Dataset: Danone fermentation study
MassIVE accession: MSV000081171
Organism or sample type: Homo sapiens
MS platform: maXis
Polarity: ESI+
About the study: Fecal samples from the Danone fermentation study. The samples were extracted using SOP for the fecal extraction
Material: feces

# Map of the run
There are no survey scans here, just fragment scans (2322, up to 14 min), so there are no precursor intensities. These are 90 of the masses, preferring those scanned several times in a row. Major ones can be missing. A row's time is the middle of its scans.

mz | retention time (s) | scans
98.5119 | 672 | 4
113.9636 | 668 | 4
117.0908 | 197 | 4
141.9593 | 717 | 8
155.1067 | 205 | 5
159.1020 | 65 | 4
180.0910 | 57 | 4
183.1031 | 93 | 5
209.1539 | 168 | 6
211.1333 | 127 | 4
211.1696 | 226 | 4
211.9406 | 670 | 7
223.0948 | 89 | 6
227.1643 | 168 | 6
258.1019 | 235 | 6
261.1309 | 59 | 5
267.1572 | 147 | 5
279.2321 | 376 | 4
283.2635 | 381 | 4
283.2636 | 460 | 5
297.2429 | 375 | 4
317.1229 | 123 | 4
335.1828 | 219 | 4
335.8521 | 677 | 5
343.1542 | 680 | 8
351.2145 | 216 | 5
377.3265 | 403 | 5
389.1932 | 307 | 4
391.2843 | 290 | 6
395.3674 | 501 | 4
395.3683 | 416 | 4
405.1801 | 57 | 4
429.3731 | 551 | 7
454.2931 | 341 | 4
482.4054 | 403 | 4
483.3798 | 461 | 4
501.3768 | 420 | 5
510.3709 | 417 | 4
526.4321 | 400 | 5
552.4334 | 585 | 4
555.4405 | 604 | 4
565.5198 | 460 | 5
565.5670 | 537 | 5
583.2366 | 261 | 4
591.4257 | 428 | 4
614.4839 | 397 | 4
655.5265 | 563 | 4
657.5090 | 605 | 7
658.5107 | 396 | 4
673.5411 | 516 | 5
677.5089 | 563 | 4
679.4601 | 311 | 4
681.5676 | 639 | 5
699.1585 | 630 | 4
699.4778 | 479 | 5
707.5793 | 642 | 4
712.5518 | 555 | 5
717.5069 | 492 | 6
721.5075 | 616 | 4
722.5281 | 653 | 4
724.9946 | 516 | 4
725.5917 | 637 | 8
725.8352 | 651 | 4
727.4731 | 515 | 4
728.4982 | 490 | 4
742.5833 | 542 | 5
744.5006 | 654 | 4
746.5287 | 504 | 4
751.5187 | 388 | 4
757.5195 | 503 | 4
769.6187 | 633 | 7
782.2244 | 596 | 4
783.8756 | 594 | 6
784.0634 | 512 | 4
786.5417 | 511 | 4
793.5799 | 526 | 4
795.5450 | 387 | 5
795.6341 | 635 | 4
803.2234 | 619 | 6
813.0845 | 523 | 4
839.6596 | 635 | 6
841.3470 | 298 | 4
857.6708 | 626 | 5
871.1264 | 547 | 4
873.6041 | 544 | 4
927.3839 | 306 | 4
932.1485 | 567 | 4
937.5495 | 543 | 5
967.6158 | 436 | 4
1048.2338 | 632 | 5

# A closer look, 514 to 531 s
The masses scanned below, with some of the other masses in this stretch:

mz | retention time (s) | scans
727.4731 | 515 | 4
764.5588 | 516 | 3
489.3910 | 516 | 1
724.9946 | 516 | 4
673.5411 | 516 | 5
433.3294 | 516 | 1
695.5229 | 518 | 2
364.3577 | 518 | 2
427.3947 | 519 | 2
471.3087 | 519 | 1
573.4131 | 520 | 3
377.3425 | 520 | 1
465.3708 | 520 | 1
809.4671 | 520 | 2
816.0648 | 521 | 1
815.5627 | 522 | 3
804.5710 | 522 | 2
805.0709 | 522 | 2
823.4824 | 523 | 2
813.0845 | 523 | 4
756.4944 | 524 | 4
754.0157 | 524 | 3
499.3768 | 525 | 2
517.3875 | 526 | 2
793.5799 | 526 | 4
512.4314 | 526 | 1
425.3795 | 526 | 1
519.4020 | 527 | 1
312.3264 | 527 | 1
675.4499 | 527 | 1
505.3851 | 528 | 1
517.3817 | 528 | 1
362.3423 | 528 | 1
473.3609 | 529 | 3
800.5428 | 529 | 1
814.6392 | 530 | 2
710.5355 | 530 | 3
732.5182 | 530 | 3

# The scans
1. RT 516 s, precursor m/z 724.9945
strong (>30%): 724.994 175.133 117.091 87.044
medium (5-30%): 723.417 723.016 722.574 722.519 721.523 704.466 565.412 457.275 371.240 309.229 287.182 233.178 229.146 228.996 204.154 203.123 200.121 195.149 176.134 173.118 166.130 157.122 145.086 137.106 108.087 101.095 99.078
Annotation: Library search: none. Formula: undetermined. By mass alone: 173.118 C9H17O3+, 145.086 C7H13O3+, 137.106 C8H13N2+, 117.091 C6H13O2+, 87.044 C4H7O2+.

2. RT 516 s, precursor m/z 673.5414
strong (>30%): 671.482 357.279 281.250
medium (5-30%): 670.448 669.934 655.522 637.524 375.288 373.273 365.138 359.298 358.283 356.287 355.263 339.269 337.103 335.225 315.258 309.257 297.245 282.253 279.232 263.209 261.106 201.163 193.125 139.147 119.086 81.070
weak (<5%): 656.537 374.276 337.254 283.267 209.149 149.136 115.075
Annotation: Ion C42H73O6+, likely [M+H]+ of C42H72O6; structure open. Likely class: Steroids and steroid derivatives.
Peak assignments: 81.070 C6H9+ | 115.075 C6H11O2+ | 201.163 C15H21+ | 279.232 C18H31O2+ | 309.257 C23H33+ | 339.269 C24H35O+ | 355.263 C24H35O2+ | 357.279 C24H37O2+ | 373.273 C24H37O3+ | 375.288 C24H39O3+

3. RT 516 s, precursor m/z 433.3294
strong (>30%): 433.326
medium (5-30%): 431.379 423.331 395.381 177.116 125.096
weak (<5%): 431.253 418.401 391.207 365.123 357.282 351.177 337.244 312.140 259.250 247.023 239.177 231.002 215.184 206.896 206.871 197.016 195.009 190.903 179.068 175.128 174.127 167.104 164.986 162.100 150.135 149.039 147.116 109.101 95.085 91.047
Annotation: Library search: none. Formula: undetermined. By mass alone: 174.127 C12H16N+, 147.116 C11H15+, 109.101 C8H13+, 95.085 C7H11+.

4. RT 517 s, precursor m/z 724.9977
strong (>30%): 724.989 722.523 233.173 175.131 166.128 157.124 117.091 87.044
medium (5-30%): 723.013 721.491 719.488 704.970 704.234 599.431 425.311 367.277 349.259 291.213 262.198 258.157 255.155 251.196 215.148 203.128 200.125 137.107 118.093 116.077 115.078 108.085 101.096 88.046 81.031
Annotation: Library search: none. Formula: undetermined. By mass alone: 137.107 C8H13N2+, 117.091 C6H13O2+, 87.044 C4H7O2+.

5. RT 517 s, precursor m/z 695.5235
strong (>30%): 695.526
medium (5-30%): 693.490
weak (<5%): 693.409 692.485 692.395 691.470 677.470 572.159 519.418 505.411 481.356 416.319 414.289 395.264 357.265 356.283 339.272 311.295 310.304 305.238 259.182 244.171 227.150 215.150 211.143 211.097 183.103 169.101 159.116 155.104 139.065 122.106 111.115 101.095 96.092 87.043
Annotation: Appears at about the same time as scan 2, and together they fit one molecule, C42H72O6, as [M+H]+ there and [M+Na]+ here. The ion is then C42H72NaO6+.

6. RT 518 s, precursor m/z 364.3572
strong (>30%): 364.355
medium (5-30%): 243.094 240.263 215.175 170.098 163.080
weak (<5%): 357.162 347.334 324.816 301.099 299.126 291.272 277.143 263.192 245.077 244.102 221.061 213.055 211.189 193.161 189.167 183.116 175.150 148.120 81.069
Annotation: Best ion formula, uncertain: C24H46NO+. A better scan would help confirm this.

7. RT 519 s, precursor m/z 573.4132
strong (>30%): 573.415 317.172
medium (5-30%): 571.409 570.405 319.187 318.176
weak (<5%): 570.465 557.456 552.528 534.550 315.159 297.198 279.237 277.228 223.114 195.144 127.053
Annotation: Best ion formula, uncertain: C35H57O6+. A better scan would help confirm this.

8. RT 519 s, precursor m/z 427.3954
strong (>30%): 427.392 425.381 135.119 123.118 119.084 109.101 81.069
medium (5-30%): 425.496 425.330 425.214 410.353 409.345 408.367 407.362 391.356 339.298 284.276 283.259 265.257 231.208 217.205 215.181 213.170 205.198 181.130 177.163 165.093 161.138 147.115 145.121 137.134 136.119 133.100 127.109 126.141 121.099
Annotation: Composition C30H51O+; not identified further. A better scan would help confirm this.

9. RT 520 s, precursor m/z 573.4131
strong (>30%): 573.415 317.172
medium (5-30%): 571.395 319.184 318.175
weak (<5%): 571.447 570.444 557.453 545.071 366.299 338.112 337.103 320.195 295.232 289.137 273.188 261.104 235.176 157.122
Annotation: Ion C33H58NaO6+, likely [M+Na]+ of C33H58O6; structure open.
Peak assignments: 317.172 C17H26NaO4+ | 573.415 C33H58NaO6+ precursor

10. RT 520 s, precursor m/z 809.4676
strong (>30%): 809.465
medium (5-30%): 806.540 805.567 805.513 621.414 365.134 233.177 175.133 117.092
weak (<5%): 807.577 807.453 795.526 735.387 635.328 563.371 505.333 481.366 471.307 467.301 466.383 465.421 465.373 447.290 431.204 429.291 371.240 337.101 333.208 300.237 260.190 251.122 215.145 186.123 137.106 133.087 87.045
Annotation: Best ion formula, uncertain: C43H69O14+. A better scan would help confirm this.

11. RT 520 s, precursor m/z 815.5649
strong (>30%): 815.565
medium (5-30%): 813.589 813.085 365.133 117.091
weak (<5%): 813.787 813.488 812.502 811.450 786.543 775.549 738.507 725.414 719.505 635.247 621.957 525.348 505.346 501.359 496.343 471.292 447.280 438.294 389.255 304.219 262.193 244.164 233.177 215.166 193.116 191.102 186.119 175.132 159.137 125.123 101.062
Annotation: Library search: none. Formula: undetermined. By mass alone: 117.091 C6H13O2+.

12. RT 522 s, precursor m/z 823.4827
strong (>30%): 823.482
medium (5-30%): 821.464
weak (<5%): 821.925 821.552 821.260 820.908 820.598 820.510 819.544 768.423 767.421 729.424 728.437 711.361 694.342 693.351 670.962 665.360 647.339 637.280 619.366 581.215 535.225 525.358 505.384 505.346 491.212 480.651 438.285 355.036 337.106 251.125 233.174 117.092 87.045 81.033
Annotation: Composition C42H72NaO14+; not identified further. A better scan would help confirm this.

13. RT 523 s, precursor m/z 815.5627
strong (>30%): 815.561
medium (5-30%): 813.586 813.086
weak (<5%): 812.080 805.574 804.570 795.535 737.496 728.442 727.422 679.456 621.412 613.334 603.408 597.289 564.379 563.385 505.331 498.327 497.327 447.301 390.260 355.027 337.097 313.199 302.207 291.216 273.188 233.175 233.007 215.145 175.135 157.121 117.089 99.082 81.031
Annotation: Best ion formula, uncertain: C42H82NNaO10P+. The selected precursor is its M+1 isotope peak.

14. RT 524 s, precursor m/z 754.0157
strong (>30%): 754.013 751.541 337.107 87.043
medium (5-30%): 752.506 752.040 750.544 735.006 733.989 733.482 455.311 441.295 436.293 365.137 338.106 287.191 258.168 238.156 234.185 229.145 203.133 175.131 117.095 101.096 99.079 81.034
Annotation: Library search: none. Formula: undetermined. By mass alone: 101.096 C6H13O+, 87.043 C4H7O2+, 81.034 C5H5O+.

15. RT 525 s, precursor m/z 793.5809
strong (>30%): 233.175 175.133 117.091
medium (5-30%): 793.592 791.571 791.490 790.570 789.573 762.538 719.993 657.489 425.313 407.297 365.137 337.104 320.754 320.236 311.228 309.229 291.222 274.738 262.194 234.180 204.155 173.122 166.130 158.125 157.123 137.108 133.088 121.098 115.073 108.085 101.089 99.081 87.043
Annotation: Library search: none. Formula: undetermined. By mass alone: 137.108 C8H13N2+, 117.091 C6H13O2+, 87.043 C4H7O2+.

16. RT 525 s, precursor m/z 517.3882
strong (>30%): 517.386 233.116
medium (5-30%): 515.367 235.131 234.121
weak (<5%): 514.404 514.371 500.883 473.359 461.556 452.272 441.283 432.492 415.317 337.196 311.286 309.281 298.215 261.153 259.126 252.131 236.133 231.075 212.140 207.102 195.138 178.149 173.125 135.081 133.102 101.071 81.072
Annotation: Ion C30H54NaO5+, likely [M+Na]+ of C30H54O5; structure open. A better scan would help confirm this.
Peak assignments: 133.102 C10H13+ | 195.138 C12H19O2+ | 235.131 C12H20NaO3+ | 415.317 C25H44NaO3+ | 517.386 C30H54NaO5+ precursor

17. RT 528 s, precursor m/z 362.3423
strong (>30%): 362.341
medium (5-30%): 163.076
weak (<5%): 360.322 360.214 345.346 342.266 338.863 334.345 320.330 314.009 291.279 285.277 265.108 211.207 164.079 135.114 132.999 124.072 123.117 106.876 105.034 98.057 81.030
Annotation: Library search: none. Formula: undetermined. Mass differences fit C2H2O to 320.330. By mass alone: 123.117 C9H15+.

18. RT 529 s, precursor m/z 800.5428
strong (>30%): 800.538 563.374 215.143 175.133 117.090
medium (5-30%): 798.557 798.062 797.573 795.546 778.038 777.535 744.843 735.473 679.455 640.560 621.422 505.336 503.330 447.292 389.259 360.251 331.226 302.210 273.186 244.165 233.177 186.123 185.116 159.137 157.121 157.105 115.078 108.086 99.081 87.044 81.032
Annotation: Best ion formula, uncertain: C43H79NO10P+. A better scan would help confirm this.

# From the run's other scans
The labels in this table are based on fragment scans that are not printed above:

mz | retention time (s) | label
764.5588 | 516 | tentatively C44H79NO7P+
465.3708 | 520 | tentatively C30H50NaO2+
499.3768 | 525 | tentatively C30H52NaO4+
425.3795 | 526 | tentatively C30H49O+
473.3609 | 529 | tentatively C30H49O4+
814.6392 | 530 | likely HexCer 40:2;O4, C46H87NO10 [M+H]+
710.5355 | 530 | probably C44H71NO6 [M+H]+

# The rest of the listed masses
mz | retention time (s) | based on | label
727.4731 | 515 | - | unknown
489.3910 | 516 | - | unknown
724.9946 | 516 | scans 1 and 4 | unknown
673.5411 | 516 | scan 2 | probably C42H72O6 [M+H]+
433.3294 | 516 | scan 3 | unknown
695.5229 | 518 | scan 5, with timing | probably [M+Na]+ of the molecule that gives 673.5411 (C42H72O6)
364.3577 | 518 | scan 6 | tentatively C24H46NO+
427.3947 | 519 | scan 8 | probably C30H51O+
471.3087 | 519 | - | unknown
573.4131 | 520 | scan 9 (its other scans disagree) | probably C33H58O6 [M+Na]+
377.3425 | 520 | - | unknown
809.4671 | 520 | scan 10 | tentatively C43H69O14+
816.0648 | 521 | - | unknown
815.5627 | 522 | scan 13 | perhaps an isotope peak of C42H82NNaO10P+
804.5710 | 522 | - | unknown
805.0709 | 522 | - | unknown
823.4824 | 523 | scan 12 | probably C42H72NaO14+
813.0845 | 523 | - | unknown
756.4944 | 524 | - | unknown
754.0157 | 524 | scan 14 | unknown
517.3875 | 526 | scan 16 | probably C30H54O5 [M+Na]+
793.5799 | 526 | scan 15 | unknown
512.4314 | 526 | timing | probably [M+NH4]+ of the molecule that gives 517.3875 (C30H54O5)
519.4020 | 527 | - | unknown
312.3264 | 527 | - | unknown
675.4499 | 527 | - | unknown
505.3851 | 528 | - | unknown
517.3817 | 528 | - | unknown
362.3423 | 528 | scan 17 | unknown
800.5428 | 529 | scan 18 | tentatively C43H79NO10P+
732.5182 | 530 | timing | probably [M+Na]+ of the molecule that gives 710.5355 (C44H71NO6)

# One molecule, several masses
- At 516 s, 2 masses probably come from one molecule, C42H72O6: 673.5411 [M+H]+ and 695.5229 [M+Na]+.
- At 526 s, 2 masses probably come from one molecule, C30H54O5: 517.3875 [M+Na]+ and 512.4314 [M+NH4]+.
- At 530 s, 2 masses probably come from one molecule, C44H71NO6: 710.5355 [M+H]+ and 732.5182 [M+Na]+.